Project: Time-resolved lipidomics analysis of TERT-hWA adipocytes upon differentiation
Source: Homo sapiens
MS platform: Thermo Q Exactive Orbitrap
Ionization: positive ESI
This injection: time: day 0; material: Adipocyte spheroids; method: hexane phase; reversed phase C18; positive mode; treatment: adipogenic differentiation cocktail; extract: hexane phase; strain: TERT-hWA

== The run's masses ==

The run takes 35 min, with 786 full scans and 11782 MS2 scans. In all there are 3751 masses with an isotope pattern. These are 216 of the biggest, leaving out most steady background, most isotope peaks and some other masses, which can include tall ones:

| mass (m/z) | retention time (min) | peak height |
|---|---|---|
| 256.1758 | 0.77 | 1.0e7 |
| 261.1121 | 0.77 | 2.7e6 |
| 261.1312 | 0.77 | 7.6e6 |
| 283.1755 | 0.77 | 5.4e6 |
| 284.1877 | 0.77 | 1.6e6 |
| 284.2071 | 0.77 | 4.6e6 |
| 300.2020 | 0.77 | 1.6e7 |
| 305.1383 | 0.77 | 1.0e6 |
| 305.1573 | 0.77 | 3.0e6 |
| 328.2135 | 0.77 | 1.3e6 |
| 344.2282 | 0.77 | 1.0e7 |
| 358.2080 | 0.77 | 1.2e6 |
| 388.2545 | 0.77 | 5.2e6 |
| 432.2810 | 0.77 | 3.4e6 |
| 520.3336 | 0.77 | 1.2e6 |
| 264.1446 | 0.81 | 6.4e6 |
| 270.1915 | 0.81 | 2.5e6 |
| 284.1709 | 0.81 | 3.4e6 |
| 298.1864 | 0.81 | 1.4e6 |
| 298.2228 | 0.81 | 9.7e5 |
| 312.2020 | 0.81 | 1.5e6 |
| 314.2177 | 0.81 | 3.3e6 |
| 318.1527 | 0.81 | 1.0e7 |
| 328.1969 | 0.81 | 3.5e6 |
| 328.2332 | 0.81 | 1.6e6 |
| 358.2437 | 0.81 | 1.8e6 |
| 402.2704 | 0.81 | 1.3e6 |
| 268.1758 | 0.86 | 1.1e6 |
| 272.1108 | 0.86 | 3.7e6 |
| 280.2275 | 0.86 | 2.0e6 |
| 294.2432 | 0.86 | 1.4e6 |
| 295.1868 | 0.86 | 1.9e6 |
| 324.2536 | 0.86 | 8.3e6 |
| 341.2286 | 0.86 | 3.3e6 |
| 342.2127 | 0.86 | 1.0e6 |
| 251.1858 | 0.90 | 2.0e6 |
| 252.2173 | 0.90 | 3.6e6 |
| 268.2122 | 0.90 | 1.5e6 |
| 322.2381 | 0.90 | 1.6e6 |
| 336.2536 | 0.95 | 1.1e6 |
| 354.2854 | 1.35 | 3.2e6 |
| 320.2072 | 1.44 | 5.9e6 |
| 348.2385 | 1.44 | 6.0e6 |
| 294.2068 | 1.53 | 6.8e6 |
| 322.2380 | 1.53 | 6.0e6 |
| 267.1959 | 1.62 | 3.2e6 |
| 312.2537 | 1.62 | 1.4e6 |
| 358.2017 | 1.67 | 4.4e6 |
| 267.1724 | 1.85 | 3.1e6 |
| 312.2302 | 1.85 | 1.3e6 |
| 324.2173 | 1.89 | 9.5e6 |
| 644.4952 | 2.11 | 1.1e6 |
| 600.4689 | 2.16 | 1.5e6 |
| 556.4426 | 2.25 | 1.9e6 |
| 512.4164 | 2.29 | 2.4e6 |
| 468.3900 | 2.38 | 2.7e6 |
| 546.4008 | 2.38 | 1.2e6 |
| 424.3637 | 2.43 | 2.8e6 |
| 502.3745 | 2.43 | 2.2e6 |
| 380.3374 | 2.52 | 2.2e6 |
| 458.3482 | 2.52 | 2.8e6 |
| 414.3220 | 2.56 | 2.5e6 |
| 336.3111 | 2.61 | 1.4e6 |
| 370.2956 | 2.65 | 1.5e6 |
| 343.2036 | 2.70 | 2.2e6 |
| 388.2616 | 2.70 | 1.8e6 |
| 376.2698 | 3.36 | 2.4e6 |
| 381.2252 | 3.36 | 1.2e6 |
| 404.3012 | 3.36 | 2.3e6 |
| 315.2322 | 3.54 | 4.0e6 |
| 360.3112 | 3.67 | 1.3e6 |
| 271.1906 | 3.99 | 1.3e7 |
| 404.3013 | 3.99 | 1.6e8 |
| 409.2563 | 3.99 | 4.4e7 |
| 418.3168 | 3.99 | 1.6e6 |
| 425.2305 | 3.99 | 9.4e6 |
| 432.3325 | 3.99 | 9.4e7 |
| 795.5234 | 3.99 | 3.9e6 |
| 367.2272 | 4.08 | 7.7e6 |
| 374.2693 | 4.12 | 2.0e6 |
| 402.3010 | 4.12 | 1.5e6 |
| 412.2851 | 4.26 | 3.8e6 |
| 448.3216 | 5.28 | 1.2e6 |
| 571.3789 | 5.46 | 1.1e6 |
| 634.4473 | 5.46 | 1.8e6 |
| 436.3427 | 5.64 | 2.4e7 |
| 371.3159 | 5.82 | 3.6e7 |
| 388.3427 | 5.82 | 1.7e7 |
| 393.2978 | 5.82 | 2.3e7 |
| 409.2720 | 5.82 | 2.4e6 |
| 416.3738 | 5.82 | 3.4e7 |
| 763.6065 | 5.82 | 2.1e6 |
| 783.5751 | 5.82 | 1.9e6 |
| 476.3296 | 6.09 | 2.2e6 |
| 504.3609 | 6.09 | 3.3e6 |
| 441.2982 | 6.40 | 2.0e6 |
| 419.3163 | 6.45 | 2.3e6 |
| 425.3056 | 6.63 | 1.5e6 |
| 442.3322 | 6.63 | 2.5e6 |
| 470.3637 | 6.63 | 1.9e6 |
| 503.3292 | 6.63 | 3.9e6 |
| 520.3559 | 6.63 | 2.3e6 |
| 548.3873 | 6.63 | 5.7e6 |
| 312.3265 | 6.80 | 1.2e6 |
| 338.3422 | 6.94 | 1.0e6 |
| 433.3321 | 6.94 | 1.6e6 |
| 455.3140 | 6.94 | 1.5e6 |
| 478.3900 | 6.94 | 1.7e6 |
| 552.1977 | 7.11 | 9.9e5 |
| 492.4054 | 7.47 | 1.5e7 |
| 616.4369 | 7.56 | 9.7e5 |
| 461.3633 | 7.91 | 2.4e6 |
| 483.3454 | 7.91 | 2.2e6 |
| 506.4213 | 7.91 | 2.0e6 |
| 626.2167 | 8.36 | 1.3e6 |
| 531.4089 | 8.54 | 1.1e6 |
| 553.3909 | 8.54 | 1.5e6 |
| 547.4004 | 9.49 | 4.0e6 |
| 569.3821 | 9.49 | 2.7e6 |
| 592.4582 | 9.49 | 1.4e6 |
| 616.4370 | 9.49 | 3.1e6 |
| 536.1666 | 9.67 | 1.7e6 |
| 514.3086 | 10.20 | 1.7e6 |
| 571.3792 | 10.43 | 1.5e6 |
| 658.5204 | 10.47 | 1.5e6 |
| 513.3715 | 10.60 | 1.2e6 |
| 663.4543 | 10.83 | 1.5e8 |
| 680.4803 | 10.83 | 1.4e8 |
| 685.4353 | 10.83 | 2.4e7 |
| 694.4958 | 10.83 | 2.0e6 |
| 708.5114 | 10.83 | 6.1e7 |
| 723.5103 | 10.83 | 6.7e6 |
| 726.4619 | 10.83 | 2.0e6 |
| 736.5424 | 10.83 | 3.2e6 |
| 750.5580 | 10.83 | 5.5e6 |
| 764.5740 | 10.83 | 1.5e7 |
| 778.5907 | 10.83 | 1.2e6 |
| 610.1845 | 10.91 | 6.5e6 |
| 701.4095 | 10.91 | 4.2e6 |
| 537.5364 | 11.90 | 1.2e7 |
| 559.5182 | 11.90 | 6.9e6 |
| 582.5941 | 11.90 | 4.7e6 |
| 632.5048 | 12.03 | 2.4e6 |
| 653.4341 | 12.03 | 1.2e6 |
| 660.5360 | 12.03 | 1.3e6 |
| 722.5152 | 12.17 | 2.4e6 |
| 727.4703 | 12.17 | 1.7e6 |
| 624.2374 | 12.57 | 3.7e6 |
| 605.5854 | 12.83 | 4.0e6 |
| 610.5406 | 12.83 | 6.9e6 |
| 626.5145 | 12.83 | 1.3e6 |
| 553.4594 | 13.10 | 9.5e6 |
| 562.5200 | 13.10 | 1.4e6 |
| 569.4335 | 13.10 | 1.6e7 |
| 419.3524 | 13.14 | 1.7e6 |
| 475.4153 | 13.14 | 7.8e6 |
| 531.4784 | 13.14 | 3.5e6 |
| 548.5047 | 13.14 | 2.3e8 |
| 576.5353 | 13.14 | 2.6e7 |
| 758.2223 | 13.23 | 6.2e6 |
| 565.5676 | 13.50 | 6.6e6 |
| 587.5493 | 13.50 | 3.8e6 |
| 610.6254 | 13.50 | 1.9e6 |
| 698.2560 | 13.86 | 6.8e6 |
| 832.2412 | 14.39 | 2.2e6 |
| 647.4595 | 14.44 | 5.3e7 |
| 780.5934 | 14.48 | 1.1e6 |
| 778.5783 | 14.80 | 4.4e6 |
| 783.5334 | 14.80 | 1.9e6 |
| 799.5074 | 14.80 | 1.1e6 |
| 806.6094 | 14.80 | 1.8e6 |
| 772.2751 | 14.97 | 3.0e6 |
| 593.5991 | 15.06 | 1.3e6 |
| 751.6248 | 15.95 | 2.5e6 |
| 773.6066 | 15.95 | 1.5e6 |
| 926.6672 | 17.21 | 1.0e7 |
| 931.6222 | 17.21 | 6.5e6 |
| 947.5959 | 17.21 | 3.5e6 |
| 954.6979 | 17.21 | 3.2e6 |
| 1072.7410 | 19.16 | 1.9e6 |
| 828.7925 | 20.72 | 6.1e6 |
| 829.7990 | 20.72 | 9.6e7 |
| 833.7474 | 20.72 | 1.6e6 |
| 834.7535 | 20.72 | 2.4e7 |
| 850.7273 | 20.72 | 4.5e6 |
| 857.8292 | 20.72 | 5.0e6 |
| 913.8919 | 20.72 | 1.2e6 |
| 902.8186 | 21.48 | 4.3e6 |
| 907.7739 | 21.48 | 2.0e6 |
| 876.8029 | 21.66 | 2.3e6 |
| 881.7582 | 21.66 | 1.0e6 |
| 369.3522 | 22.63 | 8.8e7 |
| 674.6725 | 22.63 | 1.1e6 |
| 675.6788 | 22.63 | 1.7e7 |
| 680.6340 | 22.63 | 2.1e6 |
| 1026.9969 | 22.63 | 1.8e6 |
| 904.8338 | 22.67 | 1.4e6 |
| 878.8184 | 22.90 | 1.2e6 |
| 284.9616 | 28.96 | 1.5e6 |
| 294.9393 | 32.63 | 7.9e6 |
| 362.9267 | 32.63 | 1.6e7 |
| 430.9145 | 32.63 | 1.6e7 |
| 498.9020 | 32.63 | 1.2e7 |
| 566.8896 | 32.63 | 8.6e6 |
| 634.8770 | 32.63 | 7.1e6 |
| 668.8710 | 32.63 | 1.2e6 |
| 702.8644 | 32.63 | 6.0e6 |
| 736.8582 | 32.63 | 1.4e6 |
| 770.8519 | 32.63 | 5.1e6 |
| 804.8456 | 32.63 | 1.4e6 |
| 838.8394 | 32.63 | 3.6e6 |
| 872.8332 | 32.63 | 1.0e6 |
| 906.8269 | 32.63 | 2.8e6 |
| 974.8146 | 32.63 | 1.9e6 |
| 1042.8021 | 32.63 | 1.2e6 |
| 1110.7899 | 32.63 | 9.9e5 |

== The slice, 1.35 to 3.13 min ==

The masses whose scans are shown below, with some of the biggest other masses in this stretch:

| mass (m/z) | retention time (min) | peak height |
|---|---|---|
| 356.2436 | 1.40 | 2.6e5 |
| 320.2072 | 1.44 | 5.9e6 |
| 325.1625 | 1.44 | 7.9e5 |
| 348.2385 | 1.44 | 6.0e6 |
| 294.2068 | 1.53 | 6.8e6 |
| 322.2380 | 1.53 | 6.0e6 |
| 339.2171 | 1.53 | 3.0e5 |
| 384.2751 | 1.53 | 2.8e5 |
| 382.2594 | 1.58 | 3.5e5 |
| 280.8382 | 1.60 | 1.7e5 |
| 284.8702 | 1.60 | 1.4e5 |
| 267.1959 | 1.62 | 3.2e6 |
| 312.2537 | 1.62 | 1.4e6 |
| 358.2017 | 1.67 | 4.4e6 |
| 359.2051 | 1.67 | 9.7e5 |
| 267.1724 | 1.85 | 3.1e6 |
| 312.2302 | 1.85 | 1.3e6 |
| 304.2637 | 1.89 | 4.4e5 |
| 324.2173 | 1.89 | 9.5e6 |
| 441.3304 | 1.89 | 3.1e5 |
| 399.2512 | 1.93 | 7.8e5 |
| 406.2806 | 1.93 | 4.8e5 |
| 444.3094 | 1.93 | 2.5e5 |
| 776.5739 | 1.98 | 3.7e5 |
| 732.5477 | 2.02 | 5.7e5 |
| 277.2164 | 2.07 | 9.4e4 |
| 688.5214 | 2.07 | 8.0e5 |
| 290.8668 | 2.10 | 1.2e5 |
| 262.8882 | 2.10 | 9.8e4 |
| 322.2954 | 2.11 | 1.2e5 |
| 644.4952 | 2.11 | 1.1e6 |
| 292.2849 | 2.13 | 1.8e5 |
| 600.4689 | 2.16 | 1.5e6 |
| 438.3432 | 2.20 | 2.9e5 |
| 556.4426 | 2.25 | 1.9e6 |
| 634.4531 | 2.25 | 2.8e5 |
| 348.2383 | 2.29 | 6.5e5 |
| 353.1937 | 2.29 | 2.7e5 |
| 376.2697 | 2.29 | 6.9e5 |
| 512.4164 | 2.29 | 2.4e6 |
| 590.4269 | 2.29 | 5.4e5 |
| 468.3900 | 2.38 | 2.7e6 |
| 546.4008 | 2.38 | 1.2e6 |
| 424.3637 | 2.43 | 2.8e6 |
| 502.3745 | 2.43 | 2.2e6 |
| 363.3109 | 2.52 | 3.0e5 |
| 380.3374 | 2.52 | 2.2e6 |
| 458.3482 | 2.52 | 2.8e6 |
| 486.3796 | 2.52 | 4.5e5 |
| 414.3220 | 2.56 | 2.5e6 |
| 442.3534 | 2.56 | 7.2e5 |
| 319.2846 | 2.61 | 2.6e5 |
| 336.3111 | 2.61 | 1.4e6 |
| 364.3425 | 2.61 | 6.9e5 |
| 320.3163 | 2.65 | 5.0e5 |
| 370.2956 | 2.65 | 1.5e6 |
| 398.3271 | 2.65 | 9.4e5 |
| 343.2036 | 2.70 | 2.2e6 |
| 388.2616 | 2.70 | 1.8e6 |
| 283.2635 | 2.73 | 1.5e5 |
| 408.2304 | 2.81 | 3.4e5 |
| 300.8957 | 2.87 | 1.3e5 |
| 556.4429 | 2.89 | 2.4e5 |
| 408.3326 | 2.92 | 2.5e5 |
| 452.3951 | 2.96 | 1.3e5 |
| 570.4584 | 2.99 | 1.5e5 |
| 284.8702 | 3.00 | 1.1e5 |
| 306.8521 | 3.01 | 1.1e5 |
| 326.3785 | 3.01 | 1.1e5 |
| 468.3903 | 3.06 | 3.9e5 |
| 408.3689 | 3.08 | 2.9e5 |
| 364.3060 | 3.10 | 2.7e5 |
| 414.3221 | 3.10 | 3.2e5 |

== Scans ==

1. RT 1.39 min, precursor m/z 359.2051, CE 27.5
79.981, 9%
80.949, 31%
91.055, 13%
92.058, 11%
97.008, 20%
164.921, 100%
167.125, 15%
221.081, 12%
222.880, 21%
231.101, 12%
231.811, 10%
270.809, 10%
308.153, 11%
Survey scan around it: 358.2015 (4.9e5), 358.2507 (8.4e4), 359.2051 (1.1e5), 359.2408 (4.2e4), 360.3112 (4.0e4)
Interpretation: Best ion formula, uncertain: C21H28NO4+. What was isolated is the M+1 isotope of that ion. The spectrum may be mixed.

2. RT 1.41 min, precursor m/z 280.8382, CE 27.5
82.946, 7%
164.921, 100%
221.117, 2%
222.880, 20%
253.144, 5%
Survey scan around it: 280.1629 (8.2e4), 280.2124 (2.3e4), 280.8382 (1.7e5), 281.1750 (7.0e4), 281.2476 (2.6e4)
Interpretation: Reads as inorganic or metal-containing ion.

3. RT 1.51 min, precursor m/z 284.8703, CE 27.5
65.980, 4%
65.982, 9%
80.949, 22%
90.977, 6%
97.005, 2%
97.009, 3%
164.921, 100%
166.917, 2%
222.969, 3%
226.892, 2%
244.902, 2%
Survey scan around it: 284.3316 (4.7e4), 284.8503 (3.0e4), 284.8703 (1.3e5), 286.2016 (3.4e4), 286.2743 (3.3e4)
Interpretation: Reads as inorganic or metal-containing ion. The spectrum may be mixed.

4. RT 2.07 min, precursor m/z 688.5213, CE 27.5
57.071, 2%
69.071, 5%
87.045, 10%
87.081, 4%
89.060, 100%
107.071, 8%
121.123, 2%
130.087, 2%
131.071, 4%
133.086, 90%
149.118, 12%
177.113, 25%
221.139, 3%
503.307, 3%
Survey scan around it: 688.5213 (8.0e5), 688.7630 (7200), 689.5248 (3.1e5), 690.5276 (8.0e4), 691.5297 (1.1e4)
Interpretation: C34H74NO12+; most likely C34H70O12 as [M+NH4]+. No structure assigned.
Peak assignments: 69.071 = C5H9+ | 87.045 = C4H7O2+ | 89.060 = C4H9O2+ | 107.071 = C4H11O3+ | 131.071 = C6H11O3+ | 133.086 = C6H13O3+ | 149.118 = C7H17O3+ | 177.113 = C8H17O4+
Possible structures for C34H70O12 [M+NH4]+ (probability): 0.36 CCCCCCCCCCCCOCCOCCOCCOCCOCCOCCOCCOCCOCCOCCOCCO | 0.04 CCCCCCCCCCC(C)OCCOCCOCCOCCOCCOCCOCCOCCOCCOCCOCCO (in silico) | 0.60 not listed

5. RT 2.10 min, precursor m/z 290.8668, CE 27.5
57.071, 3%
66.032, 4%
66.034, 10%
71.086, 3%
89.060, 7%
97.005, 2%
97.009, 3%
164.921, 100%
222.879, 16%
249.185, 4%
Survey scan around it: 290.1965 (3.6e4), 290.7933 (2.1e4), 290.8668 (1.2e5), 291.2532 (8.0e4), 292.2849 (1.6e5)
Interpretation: Reads as inorganic or metal-containing ion. The spectrum may be mixed.

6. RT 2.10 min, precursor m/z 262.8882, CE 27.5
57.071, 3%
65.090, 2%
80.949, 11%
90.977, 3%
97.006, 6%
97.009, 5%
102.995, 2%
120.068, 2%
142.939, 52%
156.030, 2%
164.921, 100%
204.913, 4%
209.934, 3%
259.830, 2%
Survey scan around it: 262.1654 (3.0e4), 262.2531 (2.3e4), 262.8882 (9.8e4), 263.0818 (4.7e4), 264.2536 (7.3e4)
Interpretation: Reads as inorganic or metal-containing ion.

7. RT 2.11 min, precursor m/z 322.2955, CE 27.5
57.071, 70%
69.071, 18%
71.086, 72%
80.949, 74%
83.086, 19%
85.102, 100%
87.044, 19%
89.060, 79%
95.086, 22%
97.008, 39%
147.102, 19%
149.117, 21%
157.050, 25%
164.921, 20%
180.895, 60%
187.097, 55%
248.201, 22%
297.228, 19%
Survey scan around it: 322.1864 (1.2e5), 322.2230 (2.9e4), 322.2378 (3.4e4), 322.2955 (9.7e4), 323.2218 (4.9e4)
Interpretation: C17H40NO4+; most likely C17H36O4 as [M+NH4]+. No structure assigned. Likely class: Organooxygen compounds. The spectrum may be mixed.
Peak assignments: 57.071 = C4H9+ | 69.071 = C5H9+ | 71.086 = C5H11+ | 83.086 = C6H11+ | 85.102 = C6H13+ | 87.044 = C4H7O2+ | 95.086 = C7H11+ | 147.102 = C7H15O3+ | 149.117 = C7H17O3+ loss of C10H23NO
Possible structures for C17H36O4 [M+NH4]+ (probability): 0.24 2-[2-(2-undecoxyethoxy)ethoxy]ethanol, CCCCCCCCCCCOCCOCCOCCO | 0.09 2-[2-[2-(4-methyldecoxy)ethoxy]ethoxy]ethanol, CCCCCCC(C)CCCOCCOCCOCCO | 0.05 2-[2-[2-(8-methyldecoxy)ethoxy]ethoxy]ethanol, CCC(C)CCCCCCCOCCOCCOCCO | 0.04 2-[2-[2-(3-methyldecoxy)ethoxy]ethoxy]ethanol, CCCCCCCC(C)CCOCCOCCOCCO | 0.58 not listed

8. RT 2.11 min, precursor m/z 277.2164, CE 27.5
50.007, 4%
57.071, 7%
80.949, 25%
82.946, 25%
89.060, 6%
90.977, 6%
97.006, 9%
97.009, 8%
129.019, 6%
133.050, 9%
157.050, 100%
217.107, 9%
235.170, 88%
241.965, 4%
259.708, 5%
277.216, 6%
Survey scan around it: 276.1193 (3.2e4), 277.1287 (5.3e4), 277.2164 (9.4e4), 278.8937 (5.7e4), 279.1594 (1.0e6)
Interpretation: Composition C18H29O2+; not identified further. This scan alone may not settle the call. Some main peaks are unassigned, so the spectrum may be mixed. The spectrum may be mixed.

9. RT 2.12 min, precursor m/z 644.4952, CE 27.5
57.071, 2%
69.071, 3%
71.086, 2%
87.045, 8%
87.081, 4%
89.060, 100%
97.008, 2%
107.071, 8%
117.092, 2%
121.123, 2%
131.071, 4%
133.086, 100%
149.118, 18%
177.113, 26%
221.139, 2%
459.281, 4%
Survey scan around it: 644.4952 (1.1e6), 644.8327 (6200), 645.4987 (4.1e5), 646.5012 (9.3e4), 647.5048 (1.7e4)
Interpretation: C32H70NO11+; most likely C32H66O11 as [M+NH4]+. No structure assigned. Likely class: Organooxygen compounds.
Peak assignments: 87.045 = C4H7O2+ | 89.060 = C4H9O2+ | 107.071 = C4H11O3+ | 133.086 = C6H13O3+ | 149.118 = C7H17O3+ | 177.113 = C8H17O4+
Possible structures for C32H66O11 [M+NH4]+ (probability): 0.37 CCCCCCCCCCCCOCCOCCOCCOCCOCCOCCOCCOCCOCCOCCO | 0.06 CC(C)CC(C)CC(CC(C)C)OCCOCCOCCOCCOCCOCCOCCOCCOCCOCCO | 0.04 CCCCCCCCCCC(C)OCCOCCOCCOCCOCCOCCOCCOCCOCCOCCO (in silico) | 0.53 not listed

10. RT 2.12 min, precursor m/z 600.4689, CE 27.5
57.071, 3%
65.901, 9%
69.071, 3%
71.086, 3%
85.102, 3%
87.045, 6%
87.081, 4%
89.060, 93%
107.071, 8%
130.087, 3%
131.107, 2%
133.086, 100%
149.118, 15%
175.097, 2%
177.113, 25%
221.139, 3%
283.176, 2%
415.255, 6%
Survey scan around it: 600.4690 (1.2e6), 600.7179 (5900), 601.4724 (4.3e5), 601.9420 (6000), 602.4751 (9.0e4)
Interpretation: Likely Polidocanol, CCCCCCCCCCCCOCCOCCOCCOCCOCCOCCOCCOCCOCCO or a close isomer (C30H62O10, [M+NH4]+). Likely class: Organooxygen compounds.
Peak assignments: 87.045 = C4H7O2+ | 87.081 = C5H11O+ | 89.060 = C4H9O2+ | 107.071 = C4H11O3+ | 133.086 = C6H13O3+ | 149.118 = C7H17O3+ | 177.113 = C8H17O4+ | 415.255 = C18H39O10+ loss of C12H27N

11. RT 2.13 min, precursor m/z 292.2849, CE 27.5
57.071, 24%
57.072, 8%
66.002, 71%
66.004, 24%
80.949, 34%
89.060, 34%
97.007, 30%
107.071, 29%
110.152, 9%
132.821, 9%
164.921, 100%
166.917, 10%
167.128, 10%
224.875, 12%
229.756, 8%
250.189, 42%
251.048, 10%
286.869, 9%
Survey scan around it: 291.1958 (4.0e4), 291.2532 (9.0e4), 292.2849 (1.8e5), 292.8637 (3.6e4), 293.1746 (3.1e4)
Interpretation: Composition C16H38NO3+; not identified further. This scan alone may not settle the call. Some main peaks are unassigned, so the spectrum may be mixed.

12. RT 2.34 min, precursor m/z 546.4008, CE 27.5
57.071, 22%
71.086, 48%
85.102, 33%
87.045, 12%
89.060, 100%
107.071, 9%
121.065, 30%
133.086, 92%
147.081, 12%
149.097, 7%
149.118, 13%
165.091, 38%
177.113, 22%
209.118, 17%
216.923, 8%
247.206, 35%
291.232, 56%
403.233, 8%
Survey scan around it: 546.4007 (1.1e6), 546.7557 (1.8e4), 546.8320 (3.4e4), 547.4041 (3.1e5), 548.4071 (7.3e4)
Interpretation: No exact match. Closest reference: Nonoxynol-9, CCCCCCCCCc1ccc(OCCOCCOCCOCCOCCOCCOCCOCCOCCO)cc1 ([M+NH4]+ 634.4525), shifted by -88.0524 (-C4H8O2). So [M+NH4]+ of C29H52O8. The link is tentative.
Peak assignments: 57.071 = C4H9+ | 71.086 = C5H11+ | 85.102 = C6H13+ | 87.045 = C4H7O2+ | 107.071 = C4H11O3+ | 121.065 = C8H9O+ | 147.081 = C10H11O+ | 149.097 = C10H13O+ | 165.091 = C10H13O2+ | 209.118 = C12H17O3+ | 247.206 = C17H27O+ | 291.232 = C19H31O2+ | 403.233 = C20H35O8+ loss of C9H21N

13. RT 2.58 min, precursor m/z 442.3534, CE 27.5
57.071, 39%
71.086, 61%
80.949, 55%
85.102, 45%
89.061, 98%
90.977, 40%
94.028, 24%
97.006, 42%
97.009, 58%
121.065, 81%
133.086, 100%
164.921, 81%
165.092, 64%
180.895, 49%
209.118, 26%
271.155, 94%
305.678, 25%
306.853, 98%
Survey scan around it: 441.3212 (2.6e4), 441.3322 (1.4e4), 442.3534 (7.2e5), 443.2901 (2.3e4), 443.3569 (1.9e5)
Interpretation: Composition C25H48NO5+; not identified further.
Peak assignments: 57.071 = C4H9+ | 71.086 = C5H11+ | 85.102 = C6H13+ | 121.065 = C8H9O+ | 165.092 = C10H13O2+ | 209.118 = C12H17O3+ | 271.155 = C14H23O5+ loss of C11H25N

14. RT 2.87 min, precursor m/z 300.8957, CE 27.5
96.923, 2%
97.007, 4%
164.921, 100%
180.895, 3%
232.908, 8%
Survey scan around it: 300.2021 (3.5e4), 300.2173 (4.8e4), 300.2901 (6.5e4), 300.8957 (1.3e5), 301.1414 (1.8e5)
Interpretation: Reads as inorganic or metal-containing ion. The spectrum may be mixed.

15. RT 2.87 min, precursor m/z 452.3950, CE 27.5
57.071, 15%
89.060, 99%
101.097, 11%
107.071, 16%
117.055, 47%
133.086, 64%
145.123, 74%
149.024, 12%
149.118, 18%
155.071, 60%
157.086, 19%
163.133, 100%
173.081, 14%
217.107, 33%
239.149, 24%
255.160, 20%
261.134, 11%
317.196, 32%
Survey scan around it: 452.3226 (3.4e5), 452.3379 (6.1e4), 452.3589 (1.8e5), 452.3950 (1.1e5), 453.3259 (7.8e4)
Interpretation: C24H54NO6+; most likely C24H50O6 as [M+NH4]+. No structure assigned. The spectrum may be mixed.
Peak assignments: 57.071 = C4H9+ | 101.097 = C6H13O+ | 107.071 = C4H11O3+ | 117.055 = C5H9O3+ | 145.123 = C8H17O2+ | 149.118 = C7H17O3+ | 155.071 = C8H11O3+ | 157.086 = C8H13O3+ | 163.133 = C8H19O3+ | 173.081 = C8H13O4+ | 239.149 = C10H23O6+
Possible structures for C24H50O6 [M+NH4]+ (probability): 0.19 CCCCCCCCCCCCCCOCCOCCOCCOCCOCCO | 0.09 CCCCCCCCCCOCCOCCOCCOCCOCCOCCCC | 0.72 not listed

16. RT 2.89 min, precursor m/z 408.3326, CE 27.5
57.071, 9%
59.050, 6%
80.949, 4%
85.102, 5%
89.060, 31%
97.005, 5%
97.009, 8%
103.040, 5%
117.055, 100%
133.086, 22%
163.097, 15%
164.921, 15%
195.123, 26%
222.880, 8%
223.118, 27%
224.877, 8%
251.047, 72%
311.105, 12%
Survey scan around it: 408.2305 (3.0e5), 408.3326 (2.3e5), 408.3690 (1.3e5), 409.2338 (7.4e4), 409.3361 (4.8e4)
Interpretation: C21H46NO6+; most likely C21H42O6 as [M+NH4]+. No structure assigned. Likely class: Carboxylic acids and derivatives. The spectrum may be mixed.
Peak assignments: 57.071 = C4H9+ | 59.050 = C3H7O+ | 85.102 = C6H13+ | 103.040 = C4H7O3+ | 117.055 = C5H9O3+ | 163.097 = C7H15O4+ | 195.123 = C8H19O5+ | 223.118 = C9H19O6+ loss of C12H27N
Possible structures for C21H42O6 [M+NH4]+ (probability): 0.43 methyl 2-[2-[2-(2-dodecoxyethoxy)ethoxy]ethoxy]acetate, CCCCCCCCCCCCOCCOCCOCCOCC(=O)OC | 0.57 not listed

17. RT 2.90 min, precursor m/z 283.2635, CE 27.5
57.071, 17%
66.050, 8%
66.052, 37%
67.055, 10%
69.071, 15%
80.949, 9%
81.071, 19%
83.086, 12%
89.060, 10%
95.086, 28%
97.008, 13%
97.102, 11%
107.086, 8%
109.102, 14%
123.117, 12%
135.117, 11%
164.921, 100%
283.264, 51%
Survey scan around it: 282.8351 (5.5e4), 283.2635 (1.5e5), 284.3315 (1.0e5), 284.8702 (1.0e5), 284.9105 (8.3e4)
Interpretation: C18H35O2+; most likely C18H34O2 as [M+H]+. No structure assigned. The spectrum may be mixed.

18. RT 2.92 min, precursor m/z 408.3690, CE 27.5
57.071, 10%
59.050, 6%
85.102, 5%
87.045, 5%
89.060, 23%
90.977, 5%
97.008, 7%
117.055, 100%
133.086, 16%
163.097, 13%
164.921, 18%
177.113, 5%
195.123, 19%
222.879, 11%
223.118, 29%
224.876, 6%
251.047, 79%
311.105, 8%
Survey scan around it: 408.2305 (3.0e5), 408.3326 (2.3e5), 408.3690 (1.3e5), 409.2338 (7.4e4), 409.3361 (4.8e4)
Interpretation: Best ion formula, uncertain: C22H50NO5+. This spectrum alone may not be enough to confirm it. The spectrum may be mixed.
Peak assignments: 57.071 = C4H9+ | 59.050 = C3H7O+ | 85.102 = C6H13+ | 87.045 = C4H7O2+ | 117.055 = C5H9O3+ | 163.097 = C7H15O4+ | 195.123 = C8H19O5+
Possible structures for C22H46O5 [M+NH4]+ (probability): 0.19 2-[2-[2-(2-tetradecoxyethoxy)ethoxy]ethoxy]ethanol, CCCCCCCCCCCCCCOCCOCCOCCOCCO | 0.81 not listed

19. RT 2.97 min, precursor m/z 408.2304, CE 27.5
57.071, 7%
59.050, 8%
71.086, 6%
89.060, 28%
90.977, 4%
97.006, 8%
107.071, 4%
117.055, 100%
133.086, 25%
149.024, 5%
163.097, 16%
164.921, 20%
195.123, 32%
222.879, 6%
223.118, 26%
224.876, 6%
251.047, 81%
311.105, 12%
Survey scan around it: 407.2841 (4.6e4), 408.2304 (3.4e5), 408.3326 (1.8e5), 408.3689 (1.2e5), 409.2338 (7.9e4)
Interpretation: By mass alone: 163.097 C7H15O4+, 133.086 C6H13O3+, 117.055 C5H9O3+, 89.060 C4H9O2+. Often a marker: 133.086 (polyethylene glycol unit), 89.060 (polyethylene glycol unit); isomers are possible. Formula: undetermined. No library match. The spectrum may be mixed.

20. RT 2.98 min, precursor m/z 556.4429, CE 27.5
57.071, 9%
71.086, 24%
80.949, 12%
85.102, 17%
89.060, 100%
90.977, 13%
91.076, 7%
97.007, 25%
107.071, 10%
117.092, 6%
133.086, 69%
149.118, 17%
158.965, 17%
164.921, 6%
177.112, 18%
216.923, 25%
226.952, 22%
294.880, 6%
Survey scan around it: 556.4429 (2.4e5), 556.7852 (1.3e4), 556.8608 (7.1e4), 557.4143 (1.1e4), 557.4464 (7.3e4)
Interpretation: [M+NH4]+ of C28H58O9; a weak lead is Octaethylene glycol monododecyl ether, CCCCCCCCCCCCOCCOCCOCCOCCOCCOCCOCCOCCO or something close to it. Likely class: Organooxygen compounds.
Peak assignments: 57.071 = C4H9+ | 71.086 = C5H11+ | 85.102 = C6H13+ | 89.060 = C4H9O2+ | 91.076 = C4H11O2+ | 107.071 = C4H11O3+ | 117.092 = C6H13O2+ | 133.086 = C6H13O3+ | 149.118 = C7H17O3+ | 177.112 = C8H17O4+

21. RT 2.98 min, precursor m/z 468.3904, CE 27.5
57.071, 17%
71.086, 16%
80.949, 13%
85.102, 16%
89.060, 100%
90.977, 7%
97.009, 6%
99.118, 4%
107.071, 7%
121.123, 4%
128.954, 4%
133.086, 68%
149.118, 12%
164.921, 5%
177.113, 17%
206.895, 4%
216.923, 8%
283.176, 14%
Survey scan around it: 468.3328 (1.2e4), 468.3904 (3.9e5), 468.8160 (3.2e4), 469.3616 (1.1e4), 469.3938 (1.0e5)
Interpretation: [M+NH4]+ of C24H50O7; a weak lead is Hexaethylene glycol monododecyl ether, CCCCCCCCCCCCOCCOCCOCCOCCOCCOCCO or something close to it.
Peak assignments: 57.071 = C4H9+ | 71.086 = C5H11+ | 85.102 = C6H13+ | 99.118 = C7H15+ | 107.071 = C4H11O3+ | 149.118 = C7H17O3+ | 283.176 = C12H27O7+ loss of C12H27N
Possible structures for C24H50O7 [M+NH4]+ (probability): 0.41 Hexaethylene glycol monododecyl ether, CCCCCCCCCCCCOCCOCCOCCOCCOCCOCCO | 0.03 CCCCCCCCCCC(C)OCCOCCOCCOCCOCCOCCO (in silico) | 0.56 not listed

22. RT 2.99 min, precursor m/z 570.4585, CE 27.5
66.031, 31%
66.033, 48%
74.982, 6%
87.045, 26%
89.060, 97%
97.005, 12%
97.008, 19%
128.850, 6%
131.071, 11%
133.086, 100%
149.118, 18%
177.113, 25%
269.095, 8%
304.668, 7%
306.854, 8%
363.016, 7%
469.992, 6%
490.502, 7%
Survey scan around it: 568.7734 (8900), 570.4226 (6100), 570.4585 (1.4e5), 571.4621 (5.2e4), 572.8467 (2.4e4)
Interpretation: C29H64NO9+; most likely C29H60O9 as [M+NH4]+. No structure assigned. This scan alone may not settle the call.
Peak assignments: 87.045 = C4H7O2+ | 89.060 = C4H9O2+ | 131.071 = C6H11O3+ | 133.086 = C6H13O3+ | 149.118 = C7H17O3+ | 177.113 = C8H17O4+
Possible structures for C29H60O9 [M+NH4]+ (probability): 0.35 CCCCCCCCCCCCCOCCOCCOCCOCCOCCOCCOCCOCCO | 0.04 CC(C)CCCCCCCCCCOCCOCCOCCOCCOCCOCCOCCOCCO | 0.61 not listed

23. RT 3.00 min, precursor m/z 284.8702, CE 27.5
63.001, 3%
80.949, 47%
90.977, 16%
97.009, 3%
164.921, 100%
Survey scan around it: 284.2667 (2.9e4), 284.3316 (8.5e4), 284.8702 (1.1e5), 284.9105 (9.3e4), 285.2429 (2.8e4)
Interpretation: Reads as inorganic or metal-containing ion. The spectrum may be mixed.

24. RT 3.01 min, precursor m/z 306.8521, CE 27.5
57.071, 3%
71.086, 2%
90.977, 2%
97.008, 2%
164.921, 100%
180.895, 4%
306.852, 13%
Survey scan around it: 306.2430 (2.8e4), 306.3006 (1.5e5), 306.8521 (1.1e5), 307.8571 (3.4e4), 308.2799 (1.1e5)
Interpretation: Reads as inorganic or metal-containing ion.

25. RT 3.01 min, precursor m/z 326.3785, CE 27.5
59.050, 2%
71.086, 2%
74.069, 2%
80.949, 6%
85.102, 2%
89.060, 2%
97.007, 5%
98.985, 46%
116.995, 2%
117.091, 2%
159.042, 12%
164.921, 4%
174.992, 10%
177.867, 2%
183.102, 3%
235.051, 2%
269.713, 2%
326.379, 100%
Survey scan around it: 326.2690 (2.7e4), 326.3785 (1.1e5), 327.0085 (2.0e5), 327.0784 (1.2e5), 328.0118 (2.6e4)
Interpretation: Best ion formula, uncertain: C22H48N+. This spectrum alone may not be enough to confirm it.

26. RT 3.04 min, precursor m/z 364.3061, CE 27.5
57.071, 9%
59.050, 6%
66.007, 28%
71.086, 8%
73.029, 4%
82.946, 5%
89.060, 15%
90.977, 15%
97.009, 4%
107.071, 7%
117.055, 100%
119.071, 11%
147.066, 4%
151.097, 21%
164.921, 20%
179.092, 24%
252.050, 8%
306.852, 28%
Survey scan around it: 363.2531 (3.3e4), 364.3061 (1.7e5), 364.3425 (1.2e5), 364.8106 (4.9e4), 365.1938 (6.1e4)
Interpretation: [M+NH4]+ of C19H38O5; a weak lead is methyl 2-[2-(2-dodecoxyethoxy)ethoxy]acetate, CCCCCCCCCCCCOCCOCCOCC(=O)OC or something close to it. The spectrum may be mixed.
Peak assignments: 57.071 = C4H9+ | 59.050 = C3H7O+ | 71.086 = C5H11+ | 73.029 = C3H5O2+ | 107.071 = C4H11O3+ | 117.055 = C5H9O3+ | 119.071 = C5H11O3+ | 151.097 = C6H15O4+ | 179.092 = C7H15O5+ loss of C12H27N

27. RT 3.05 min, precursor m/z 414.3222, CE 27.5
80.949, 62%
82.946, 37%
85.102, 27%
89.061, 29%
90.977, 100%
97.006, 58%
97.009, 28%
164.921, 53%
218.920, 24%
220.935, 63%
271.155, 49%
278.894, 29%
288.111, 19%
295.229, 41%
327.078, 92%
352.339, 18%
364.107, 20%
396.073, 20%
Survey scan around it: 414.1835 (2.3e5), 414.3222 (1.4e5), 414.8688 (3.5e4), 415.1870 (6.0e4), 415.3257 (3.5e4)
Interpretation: Best ion formula, uncertain: C23H44NO5+. Some main peaks are unassigned, so the spectrum may be mixed. The spectrum may be mixed.

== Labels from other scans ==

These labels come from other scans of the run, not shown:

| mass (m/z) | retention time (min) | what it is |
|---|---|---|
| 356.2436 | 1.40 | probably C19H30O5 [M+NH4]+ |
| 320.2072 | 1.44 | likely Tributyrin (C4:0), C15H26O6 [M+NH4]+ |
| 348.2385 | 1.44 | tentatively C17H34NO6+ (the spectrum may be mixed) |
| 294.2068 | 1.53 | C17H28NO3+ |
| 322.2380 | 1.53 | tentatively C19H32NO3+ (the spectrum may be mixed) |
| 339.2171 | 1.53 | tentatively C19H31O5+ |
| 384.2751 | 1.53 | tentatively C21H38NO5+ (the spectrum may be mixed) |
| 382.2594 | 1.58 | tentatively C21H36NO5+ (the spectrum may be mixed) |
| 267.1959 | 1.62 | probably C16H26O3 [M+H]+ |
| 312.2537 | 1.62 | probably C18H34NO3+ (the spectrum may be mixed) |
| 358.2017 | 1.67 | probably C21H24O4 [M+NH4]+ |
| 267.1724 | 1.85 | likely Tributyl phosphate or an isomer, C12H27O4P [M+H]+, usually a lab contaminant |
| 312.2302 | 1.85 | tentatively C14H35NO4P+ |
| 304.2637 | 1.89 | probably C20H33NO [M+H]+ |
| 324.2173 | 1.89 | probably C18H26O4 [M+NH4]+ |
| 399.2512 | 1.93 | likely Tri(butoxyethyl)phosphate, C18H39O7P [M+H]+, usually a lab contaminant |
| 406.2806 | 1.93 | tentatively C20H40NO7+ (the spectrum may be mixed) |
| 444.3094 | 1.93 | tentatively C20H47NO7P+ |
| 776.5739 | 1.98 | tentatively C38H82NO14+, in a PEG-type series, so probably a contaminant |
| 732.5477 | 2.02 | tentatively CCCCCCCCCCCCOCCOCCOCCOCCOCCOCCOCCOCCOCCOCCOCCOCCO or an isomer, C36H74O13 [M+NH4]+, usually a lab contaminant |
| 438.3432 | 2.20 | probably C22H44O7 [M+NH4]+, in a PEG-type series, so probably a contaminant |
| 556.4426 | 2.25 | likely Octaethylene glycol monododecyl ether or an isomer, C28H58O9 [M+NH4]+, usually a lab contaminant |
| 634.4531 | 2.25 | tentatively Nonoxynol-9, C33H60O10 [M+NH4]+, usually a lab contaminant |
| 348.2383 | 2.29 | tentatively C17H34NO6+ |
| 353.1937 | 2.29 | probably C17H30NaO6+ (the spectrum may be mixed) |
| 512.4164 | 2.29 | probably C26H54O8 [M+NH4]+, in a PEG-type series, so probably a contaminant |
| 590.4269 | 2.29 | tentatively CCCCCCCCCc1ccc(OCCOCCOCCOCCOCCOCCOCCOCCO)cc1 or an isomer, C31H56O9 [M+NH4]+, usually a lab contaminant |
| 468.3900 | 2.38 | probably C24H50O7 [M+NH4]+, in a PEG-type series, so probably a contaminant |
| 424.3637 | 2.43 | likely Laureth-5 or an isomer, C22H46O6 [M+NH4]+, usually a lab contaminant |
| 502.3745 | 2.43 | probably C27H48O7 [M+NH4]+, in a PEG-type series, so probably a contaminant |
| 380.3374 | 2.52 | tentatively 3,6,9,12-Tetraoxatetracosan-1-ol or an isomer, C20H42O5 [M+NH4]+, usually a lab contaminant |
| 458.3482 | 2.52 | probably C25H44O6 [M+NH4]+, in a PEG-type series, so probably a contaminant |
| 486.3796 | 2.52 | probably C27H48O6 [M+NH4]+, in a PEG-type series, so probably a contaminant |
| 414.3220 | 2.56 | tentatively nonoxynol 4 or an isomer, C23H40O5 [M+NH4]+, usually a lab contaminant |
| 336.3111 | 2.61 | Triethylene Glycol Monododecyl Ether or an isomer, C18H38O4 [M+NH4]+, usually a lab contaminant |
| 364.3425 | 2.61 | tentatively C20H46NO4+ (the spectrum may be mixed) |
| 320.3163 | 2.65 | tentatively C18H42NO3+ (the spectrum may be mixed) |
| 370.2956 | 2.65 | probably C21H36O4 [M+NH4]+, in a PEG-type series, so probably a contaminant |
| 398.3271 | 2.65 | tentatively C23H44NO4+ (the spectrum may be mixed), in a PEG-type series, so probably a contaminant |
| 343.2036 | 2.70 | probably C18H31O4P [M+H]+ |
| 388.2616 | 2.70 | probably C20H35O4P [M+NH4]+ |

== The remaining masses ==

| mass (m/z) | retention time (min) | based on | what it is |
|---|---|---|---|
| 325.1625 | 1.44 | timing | probably [M+Na]+ of the molecule that gives 320.2072 (likely Tributyrin (C4:0)) |
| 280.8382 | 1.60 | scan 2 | probably an inorganic or metal-containing ion |
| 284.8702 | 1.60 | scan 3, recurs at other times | probably an inorganic or metal-containing ion (perhaps background, or a peak's tail) |
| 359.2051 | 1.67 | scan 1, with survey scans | probably an isotope peak of 358.2017 |
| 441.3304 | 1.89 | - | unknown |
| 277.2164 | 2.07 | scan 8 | probably C18H29O2+ (the spectrum may be mixed) |
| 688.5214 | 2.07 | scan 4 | probably C34H70O12 [M+NH4]+, in a PEG-type series, so probably a contaminant |
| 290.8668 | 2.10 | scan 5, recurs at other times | probably an inorganic or metal-containing ion (perhaps background, or a peak's tail) |
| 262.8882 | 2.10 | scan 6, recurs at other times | probably an inorganic or metal-containing ion (perhaps background, or a peak's tail) |
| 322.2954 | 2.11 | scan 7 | probably C17H36O4 [M+NH4]+ (the spectrum may be mixed) |
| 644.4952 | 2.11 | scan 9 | probably C32H66O11 [M+NH4]+, in a PEG-type series, so probably a contaminant |
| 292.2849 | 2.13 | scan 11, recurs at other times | probably C16H38NO3+ (the spectrum may be mixed) (perhaps background, or a peak's tail) |
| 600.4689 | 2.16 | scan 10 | likely Polidocanol or an isomer, C30H62O10 [M+NH4]+, usually a lab contaminant |
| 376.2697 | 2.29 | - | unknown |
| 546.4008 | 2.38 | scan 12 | probably C29H52O8 [M+NH4]+, in a PEG-type series, so probably a contaminant |
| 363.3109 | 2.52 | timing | probably [M+H]+ of the molecule that gives 380.3374 (tentatively 3,6,9,12-Tetraoxatetracosan-1-ol or an isomer), usually a lab contaminant |
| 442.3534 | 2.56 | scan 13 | C25H48NO5+, in a PEG-type series, so probably a contaminant |
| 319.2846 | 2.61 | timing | probably [M+H]+ of the molecule that gives 336.3111 (Triethylene Glycol Monododecyl Ether or an isomer), usually a lab contaminant |
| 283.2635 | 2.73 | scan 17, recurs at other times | probably C18H34O2 [M+H]+ (the spectrum may be mixed) (perhaps background, or a peak's tail) |
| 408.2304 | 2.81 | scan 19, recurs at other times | unknown (perhaps background, or a peak's tail) |
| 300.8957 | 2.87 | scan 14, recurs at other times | probably an inorganic or metal-containing ion (perhaps background, or a peak's tail) |
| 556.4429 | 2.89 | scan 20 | tentatively Octaethylene glycol monododecyl ether or an isomer, C28H58O9 [M+NH4]+, usually a lab contaminant |
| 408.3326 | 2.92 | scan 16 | probably C21H42O6 [M+NH4]+ (the spectrum may be mixed), in a PEG-type series, so probably a contaminant |
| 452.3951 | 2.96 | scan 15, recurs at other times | probably C24H50O6 [M+NH4]+ (the spectrum may be mixed) (perhaps background, or a peak's tail) |
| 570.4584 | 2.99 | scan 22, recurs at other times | probably C29H60O9 [M+NH4]+ (perhaps background, or a peak's tail) |
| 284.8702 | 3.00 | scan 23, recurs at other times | probably an inorganic or metal-containing ion (perhaps background, or a peak's tail) |
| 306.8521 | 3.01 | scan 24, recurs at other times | probably an inorganic or metal-containing ion (perhaps background, or a peak's tail) |
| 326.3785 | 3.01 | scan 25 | tentatively C22H48N+ |
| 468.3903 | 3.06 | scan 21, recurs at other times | tentatively Hexaethylene glycol monododecyl ether or an isomer, C24H50O7 [M+NH4]+, usually a lab contaminant (perhaps background, or a peak's tail) |
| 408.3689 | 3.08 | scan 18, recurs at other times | tentatively C22H50NO5+ (the spectrum may be mixed) (perhaps background, or a peak's tail) |
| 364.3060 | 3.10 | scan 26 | tentatively methyl 2-[2-(2-dodecoxyethoxy)ethoxy]acetate or an isomer, C19H38O5 [M+NH4]+ (the spectrum may be mixed), usually a lab contaminant |
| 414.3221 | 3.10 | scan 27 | tentatively C23H44NO5+ (the spectrum may be mixed), in a PEG-type series, so probably a contaminant |

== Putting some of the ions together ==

- At 1.44 min, 2 masses probably come from one molecule, likely Tributyrin (C4:0) (C15H26O6): 320.2072 [M+NH4]+ and 325.1625 [M+Na]+.
- At 2.52 min, 2 masses probably come from one molecule, tentatively 3,6,9,12-Tetraoxatetracosan-1-ol or an isomer (C20H42O5), usually a lab contaminant: 380.3374 [M+NH4]+ and 363.3109 [M+H]+.
- At 2.61 min, 2 masses probably come from one molecule, Triethylene Glycol Monododecyl Ether or an isomer (C18H38O4), usually a lab contaminant: 336.3111 [M+NH4]+ and 319.2846 [M+H]+.